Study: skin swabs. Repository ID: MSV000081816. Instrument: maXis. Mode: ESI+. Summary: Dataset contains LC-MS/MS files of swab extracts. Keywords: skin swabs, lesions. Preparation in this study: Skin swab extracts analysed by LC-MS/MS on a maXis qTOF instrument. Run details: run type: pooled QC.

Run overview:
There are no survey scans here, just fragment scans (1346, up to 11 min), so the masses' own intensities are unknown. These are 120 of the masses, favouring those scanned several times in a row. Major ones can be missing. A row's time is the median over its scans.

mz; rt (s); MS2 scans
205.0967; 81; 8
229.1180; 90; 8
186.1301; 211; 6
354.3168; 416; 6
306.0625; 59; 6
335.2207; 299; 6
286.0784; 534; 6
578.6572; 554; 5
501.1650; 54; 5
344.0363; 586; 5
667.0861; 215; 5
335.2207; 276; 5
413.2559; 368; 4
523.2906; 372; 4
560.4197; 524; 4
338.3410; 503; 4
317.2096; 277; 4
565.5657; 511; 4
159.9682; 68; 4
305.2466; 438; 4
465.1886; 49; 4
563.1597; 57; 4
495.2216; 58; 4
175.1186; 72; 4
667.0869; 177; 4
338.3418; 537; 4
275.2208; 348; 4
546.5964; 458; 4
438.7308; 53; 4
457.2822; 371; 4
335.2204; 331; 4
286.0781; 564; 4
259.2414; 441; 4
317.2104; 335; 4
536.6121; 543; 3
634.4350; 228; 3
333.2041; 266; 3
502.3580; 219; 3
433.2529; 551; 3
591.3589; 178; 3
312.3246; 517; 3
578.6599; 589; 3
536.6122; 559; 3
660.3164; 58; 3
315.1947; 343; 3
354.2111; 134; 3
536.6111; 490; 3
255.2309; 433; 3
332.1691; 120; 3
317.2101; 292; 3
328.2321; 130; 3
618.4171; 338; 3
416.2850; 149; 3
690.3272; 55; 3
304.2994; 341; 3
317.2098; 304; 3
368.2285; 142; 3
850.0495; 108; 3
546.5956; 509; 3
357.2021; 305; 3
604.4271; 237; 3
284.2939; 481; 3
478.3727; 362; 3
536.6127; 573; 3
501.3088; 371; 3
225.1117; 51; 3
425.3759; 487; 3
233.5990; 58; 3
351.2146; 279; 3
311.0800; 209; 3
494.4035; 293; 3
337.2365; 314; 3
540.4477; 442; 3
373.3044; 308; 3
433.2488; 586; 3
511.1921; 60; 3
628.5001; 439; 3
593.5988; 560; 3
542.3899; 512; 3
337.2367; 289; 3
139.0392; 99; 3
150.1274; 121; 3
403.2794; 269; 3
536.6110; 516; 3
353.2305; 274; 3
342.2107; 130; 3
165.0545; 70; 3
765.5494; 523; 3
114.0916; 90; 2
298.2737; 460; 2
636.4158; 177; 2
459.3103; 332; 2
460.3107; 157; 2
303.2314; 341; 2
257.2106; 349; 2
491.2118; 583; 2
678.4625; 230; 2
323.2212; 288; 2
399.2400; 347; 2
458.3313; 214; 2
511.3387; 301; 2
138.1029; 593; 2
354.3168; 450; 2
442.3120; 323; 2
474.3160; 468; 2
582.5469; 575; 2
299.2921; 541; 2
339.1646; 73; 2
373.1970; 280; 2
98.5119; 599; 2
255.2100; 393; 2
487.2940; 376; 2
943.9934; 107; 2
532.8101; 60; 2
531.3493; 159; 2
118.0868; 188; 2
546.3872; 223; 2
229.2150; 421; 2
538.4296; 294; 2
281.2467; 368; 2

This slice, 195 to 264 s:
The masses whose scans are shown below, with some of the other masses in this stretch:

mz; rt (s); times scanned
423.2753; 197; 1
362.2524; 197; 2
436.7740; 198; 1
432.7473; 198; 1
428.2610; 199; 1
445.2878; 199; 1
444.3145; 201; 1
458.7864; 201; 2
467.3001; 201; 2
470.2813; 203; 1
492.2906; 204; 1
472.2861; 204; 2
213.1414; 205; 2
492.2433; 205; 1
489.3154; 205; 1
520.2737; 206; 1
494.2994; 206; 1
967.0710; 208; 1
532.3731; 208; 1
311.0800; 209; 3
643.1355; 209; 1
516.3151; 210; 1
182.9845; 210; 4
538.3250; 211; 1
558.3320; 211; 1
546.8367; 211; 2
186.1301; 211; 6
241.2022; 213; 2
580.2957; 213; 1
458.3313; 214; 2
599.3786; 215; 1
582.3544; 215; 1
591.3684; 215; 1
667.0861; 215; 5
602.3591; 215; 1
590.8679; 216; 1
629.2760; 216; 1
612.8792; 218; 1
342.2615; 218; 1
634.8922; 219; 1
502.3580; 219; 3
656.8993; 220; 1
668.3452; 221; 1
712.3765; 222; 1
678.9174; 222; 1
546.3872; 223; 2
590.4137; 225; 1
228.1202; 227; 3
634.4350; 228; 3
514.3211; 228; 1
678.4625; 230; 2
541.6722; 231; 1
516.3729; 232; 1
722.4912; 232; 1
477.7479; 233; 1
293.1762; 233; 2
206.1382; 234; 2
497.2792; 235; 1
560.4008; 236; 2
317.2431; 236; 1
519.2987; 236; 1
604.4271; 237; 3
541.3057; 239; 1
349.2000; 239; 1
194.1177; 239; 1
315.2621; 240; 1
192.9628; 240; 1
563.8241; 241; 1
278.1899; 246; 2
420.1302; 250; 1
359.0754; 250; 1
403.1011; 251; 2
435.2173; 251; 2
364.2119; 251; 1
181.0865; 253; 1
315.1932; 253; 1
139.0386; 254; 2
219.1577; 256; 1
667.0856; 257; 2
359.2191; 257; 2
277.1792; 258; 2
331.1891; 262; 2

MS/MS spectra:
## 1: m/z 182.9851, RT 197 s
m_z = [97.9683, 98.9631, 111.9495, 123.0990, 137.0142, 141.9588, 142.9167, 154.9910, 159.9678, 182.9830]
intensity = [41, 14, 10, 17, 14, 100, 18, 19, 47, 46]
Probably not a sample metabolite as such: iron adduct ion, FeC5H7N2O2+. (p = 0.70)

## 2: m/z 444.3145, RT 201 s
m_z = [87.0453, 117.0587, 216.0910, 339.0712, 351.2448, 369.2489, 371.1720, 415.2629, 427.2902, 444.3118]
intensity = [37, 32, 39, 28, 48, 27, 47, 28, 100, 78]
Losses from the precursor: NH3 to 427.2902. Small ions: 87.0453 C4H7O2+. No confident formula. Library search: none.

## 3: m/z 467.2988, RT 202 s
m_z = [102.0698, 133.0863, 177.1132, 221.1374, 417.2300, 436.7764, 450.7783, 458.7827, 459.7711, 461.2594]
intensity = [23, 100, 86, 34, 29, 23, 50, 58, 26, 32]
Tentative composition C26H43O7+. Some main peaks are unassigned, so the spectrum may be mixed.

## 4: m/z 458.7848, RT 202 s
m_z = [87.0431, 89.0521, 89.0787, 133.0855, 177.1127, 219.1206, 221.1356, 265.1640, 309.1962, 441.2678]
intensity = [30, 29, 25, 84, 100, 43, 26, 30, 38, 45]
Small ions: 87.0431 C4H7O2+. No confident formula. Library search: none.

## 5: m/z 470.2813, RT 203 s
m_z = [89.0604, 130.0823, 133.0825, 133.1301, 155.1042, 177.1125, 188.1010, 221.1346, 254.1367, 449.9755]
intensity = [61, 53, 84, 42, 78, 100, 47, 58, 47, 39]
Small ions: 89.0604 C4H9O2+. No confident formula. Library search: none.

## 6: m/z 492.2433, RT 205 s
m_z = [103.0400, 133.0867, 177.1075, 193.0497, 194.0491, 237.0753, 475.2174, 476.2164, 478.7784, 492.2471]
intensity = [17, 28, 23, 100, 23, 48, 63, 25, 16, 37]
Composition C22H38NO11+; not identified further. A better scan would help confirm this. (p = 0.95).
Annotated peaks:
103.0400 C4H7O3+
133.0867 C6H13O3+
193.0497 C10H9O4+
237.0753 C12H13O5+
475.2174 C22H35O11+ (loss of NH3)
476.2164 C21H34NO11+ (loss of CH4)
492.2471 precursor

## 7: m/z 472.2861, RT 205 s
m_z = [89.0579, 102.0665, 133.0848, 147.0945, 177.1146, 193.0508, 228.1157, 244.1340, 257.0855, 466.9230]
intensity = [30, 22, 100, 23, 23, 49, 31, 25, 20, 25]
Small ions: 89.0579 C4H9O2+. No confident formula. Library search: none.

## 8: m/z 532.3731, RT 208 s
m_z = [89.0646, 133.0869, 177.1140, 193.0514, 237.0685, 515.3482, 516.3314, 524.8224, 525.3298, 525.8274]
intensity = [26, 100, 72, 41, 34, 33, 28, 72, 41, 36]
Tentative composition C24H54NO11+. A better scan would help confirm this.

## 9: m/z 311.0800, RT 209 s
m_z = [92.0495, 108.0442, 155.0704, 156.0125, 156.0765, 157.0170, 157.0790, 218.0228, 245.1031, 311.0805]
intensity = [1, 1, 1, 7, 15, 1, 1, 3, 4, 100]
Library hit: Sulfadimethoxine; C12H14N4O4S; [M+H]+; c1cc(N)ccc1S(=O)(=O)Nc1cc(OC)nc(OC)n1.
Annotated peaks:
92.0495 C6H6N+
108.0442 C6H6NO+
155.0704 C8H11O3+
156.0125 C6H6NO2S+
156.0765 C6H10N3O2+
218.0228 C6H8N3O4S+ (loss of C6H7N)
245.1031 C12H13N4O2+ (loss of H2O2S)
311.0805 precursor

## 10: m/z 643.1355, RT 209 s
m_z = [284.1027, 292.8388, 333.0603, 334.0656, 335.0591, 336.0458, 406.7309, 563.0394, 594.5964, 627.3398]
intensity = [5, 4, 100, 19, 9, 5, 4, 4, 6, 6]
Appears at about the same time as scan 9, and the two masses fit one molecule, C12H14N4O4S, as [M+H]+ there and [2M+Na]+ here. That would make the ion C24H28N8NaO8S2+.

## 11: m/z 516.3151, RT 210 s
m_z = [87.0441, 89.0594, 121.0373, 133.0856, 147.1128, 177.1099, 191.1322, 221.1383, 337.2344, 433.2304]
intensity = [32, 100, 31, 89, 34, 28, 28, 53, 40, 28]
Small ions: 89.0594 C4H9O2+, 87.0441 C4H7O2+. No confident formula. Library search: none.

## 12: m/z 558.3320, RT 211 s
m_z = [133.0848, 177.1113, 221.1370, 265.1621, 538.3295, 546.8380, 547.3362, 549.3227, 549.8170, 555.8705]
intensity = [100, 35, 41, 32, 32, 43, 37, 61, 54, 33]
Losses from the precursor: HF to 538.3295. No confident formula. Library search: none.

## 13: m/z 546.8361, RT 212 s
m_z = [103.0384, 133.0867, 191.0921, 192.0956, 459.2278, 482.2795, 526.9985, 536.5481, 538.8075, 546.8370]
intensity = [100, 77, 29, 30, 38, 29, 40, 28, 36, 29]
Small ions: 103.0384 C4H7O3+. No confident formula. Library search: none.

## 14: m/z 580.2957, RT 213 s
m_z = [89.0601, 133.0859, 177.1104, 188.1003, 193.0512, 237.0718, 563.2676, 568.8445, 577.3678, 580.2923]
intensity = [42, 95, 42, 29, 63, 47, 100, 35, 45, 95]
Composition C26H46NO13+; not identified further. (p = 0.97). Class: Benzene and substituted derivatives. A better scan would help confirm this.
Annotated peaks:
89.0601 C4H9O2+
133.0859 C6H13O3+
177.1104 C8H17O4+
563.2676 C26H43O13+ (loss of NH3)
580.2923 precursor

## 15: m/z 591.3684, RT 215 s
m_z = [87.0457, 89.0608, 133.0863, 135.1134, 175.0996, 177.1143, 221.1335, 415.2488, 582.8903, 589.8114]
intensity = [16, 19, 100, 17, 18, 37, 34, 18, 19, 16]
Small ions: 89.0608 C4H9O2+, 87.0457 C4H7O2+. No confident formula. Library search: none.

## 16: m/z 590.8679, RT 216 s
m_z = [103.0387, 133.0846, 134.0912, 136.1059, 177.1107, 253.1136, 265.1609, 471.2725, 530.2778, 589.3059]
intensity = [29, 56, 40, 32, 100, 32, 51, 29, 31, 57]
No confident formula. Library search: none.

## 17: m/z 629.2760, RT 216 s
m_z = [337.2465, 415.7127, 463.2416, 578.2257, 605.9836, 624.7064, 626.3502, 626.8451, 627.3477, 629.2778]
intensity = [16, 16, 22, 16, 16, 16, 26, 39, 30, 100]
Composition C28H46NaO14+; not identified further. This ion alone may not settle the call.

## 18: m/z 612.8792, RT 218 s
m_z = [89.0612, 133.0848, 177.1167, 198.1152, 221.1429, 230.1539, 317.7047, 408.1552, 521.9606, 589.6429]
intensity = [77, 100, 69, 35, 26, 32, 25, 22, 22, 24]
Small ions: 89.0612 C4H9O2+. No confident formula. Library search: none.

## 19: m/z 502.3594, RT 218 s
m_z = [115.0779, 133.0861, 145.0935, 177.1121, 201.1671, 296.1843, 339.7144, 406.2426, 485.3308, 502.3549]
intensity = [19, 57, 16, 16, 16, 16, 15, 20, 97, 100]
Losses from the precursor: NH3 to 485.3308. No confident formula. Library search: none.

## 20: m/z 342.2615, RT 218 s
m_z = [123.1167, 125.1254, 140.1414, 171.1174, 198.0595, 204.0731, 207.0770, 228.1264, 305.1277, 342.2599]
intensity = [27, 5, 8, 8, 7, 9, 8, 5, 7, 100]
Small ions: 140.1414 C9H18N+. No confident formula. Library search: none.

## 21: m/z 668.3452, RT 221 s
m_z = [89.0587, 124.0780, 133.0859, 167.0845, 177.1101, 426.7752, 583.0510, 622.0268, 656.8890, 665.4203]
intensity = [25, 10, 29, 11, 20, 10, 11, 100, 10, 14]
Tentative composition C30H54NO15+. A better scan would help confirm this. Some main peaks are unassigned, so the spectrum may be mixed.

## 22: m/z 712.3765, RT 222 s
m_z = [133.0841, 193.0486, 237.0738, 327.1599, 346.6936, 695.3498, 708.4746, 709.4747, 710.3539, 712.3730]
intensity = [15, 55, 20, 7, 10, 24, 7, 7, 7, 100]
Ion C32H58NO16+, likely [M+NH4]+ of C32H54O16; structure open. A better scan would help confirm this. (p = 0.71).
Annotated peaks:
133.0841 C6H13O3+
193.0486 C10H9O4+
237.0738 C12H13O5+
327.1599 C20H23O4+
695.3498 C32H55O16+ (loss of NH3)
712.3730 precursor

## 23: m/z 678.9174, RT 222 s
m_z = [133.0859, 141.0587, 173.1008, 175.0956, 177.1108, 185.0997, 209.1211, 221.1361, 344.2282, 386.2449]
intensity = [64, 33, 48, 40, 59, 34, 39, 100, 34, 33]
No confident formula. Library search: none.

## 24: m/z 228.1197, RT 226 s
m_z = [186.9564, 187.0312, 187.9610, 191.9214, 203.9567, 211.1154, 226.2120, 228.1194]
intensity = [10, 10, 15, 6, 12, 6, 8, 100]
Composition C9H19NNaO4+; not identified further. This ion alone may not settle the call.

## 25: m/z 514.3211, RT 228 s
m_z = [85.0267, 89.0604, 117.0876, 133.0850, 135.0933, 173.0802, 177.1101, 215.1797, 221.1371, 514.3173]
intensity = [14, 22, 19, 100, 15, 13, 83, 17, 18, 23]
Tentative composition C23H48NO11+. (p = 0.58).
Annotated peaks:
85.0267 C4H5O2+
89.0604 C4H9O2+
133.0850 C6H13O3+
173.0802 C8H13O4+
177.1101 C8H17O4+
215.1797 C16H23+
221.1371 C10H21O5+
514.3173 precursor
Ranked candidates:
C#CCOCCOCCOCCOCCOCCOCCOCCOCCOCCOCCO as [M+NH4]+: 0.20
CC(C)(C)OC(=O)NCCOCCOCCOCCOCCOCCOCCOCCOCCO as [M+H]+: 0.03
none of these: 0.77

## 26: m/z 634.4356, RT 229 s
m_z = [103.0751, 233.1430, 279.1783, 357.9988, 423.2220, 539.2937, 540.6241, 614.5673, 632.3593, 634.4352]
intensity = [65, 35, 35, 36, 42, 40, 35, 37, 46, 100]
Tentative composition C29H64NO13+. This spectrum alone may not be enough to confirm it. Some main peaks are unassigned, so the spectrum may be mixed.

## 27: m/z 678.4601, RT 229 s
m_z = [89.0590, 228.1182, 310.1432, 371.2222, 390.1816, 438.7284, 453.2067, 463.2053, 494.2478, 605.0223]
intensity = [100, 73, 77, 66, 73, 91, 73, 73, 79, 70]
Small ions: 89.0590 C4H9O2+. No confident formula. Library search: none.

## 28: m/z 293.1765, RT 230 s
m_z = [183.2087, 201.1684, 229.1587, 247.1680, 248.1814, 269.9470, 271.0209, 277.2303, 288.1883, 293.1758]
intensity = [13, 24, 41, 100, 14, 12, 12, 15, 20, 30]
Tentative composition C17H25O4+.

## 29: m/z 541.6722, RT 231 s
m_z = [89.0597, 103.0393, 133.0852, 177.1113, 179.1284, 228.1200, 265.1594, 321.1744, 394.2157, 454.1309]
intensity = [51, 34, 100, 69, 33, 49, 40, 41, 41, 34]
Small ions: 89.0597 C4H9O2+. No confident formula. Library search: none.

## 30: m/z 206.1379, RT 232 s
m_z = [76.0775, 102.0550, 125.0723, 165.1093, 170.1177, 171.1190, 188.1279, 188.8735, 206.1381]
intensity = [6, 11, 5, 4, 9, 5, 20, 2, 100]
[M+H]+ of C9H19NO4; probably Dexpanthenol, CC(C)(CO)C(O)C(=O)NCCCO or a near isomer. (p = 0.73).
Annotated peaks:
102.0550 C4H8NO2+
170.1177 C9H16NO2+ (loss of 2 H2O)
188.1279 C9H18NO3+ (loss of H2O)
206.1381 precursor
Ranked candidates for C9H19NO4 [M+H]+:
Dexpanthenol, CC(C)(CO)C(O)C(=O)NCCCO: 0.41
none of these: 0.59

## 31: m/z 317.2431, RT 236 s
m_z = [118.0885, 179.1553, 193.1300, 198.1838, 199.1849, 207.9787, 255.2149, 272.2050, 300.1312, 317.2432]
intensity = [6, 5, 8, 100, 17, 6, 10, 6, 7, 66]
Tentative composition C16H33N2O4+. A better scan would help confirm this. (p = 0.78).
Annotated peaks:
198.1838 C12H24NO+
317.2432 precursor

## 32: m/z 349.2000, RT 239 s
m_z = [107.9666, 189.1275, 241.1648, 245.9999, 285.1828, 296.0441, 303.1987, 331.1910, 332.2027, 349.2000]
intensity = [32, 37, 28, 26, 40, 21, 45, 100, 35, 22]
Tentative composition C20H29O5+.

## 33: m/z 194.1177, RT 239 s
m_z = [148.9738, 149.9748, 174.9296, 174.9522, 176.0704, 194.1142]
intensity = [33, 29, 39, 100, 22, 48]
Tentative composition C11H16NO2+.

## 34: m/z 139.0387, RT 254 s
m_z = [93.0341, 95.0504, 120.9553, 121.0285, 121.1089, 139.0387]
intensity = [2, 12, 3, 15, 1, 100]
Composition C7H7O3+; not identified further. May be an in-source fragment. (p = 1.00).
Annotated peaks:
93.0341 C6H5O+ (loss of CH2O2)
95.0504 C6H7O+ (loss of CO2)
121.0285 C7H5O2+ (loss of H2O)
139.0387 precursor

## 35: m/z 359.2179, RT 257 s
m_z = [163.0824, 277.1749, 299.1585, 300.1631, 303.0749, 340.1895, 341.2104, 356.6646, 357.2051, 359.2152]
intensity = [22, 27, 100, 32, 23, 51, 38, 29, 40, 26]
Tentative composition C20H32NaO4+. A better scan would help confirm this.

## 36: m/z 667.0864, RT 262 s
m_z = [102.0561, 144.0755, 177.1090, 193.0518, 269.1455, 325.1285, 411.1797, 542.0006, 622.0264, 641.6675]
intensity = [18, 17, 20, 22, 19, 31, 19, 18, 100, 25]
Losses from the precursor: C2H7N to 622.0264. Small ions: 102.0561 C4H8NO2+. No confident formula. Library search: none.

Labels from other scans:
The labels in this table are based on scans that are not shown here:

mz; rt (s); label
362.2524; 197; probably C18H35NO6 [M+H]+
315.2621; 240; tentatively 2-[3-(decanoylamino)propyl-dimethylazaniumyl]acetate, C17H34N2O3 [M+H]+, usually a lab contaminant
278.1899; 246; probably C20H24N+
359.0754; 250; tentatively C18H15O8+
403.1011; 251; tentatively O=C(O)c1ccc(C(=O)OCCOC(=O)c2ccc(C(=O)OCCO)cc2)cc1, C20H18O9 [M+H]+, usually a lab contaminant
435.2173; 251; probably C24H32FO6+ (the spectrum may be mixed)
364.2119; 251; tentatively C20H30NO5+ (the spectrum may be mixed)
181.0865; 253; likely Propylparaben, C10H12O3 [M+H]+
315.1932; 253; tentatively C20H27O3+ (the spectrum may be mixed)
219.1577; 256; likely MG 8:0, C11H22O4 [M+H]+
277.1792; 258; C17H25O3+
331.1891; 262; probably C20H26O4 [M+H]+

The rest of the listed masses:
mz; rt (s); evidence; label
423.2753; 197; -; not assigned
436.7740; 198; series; probably an ethoxylated polymer, in a series with steps of C2H4O
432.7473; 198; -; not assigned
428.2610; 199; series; probably an ethoxylated polymer, in a series with steps of C2H4O
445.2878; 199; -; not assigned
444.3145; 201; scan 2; not assigned
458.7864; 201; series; probably an ethoxylated polymer, in a series with steps of C2H4O
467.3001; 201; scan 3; tentatively C26H43O7+ (the spectrum may be mixed)
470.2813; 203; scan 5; not assigned
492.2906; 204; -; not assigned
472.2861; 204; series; probably an ethoxylated polymer, in a series with steps of C2H4O
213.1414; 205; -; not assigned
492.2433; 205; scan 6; probably C22H38NO11+
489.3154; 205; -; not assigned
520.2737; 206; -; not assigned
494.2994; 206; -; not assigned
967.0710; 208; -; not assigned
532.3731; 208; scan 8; tentatively C24H54NO11+
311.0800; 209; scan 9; putatively Sulfadimethoxine, C12H14N4O4S [M+H]+, often an added standard
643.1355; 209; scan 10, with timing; probably [2M+Na]+ of the molecule that gives 311.0800 (putatively Sulfadimethoxine), often an added standard
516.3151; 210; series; probably an ethoxylated polymer, in a series with steps of C2H4O
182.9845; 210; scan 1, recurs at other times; probably an iron adduct ion (perhaps background, or a peak's tail)
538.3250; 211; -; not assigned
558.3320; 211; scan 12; not assigned
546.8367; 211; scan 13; not assigned
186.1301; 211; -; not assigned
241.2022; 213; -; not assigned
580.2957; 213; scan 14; probably C26H46NO13+
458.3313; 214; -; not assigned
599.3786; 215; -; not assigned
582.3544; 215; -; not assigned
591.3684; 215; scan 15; not assigned
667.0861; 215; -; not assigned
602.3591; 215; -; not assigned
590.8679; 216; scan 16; not assigned
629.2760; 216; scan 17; probably C28H46NaO14+
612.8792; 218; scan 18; not assigned
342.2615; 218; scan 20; not assigned
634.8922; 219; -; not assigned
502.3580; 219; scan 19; not assigned
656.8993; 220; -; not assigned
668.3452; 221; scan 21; tentatively C30H54NO15+ (the spectrum may be mixed)
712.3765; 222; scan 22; probably C32H54O16 [M+NH4]+
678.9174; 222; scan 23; not assigned
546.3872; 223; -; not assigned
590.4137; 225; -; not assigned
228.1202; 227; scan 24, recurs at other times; probably C9H19NNaO4+ (perhaps background, or a peak's tail)
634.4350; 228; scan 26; tentatively C29H64NO13+ (the spectrum may be mixed)
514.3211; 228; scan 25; tentatively C23H48NO11+
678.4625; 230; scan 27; not assigned
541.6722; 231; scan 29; not assigned
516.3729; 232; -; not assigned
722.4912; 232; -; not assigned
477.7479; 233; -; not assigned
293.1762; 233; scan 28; tentatively C17H25O4+
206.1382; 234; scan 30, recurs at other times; likely Dexpanthenol or an isomer, C9H19NO4 [M+H]+ (perhaps background, or a peak's tail)
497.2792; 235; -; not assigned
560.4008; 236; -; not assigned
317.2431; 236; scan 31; tentatively C16H33N2O4+
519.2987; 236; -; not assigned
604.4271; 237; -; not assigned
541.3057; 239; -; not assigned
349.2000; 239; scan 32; tentatively C20H29O5+
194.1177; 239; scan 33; tentatively C11H16NO2+
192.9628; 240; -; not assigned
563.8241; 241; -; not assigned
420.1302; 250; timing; probably [M+NH4]+ of the molecule that gives 403.1011 (C20H18O9), usually a lab contaminant
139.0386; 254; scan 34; C7H7O3+
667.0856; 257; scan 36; not assigned
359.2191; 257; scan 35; tentatively C20H32NaO4+

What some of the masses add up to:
- At 209 s, 2 masses probably come from one molecule, putatively Sulfadimethoxine (C12H14N4O4S), often an added standard: 311.0800 [M+H]+ and 643.1355 [2M+Na]+.
- At 251 s, 2 masses probably come from one molecule, tentatively O=C(O)c1ccc(C(=O)OCCOC(=O)c2ccc(C(=O)OCCO)cc2)cc1 (C20H18O9), usually a lab contaminant: 403.1011 [M+H]+ and 420.1302 [M+NH4]+.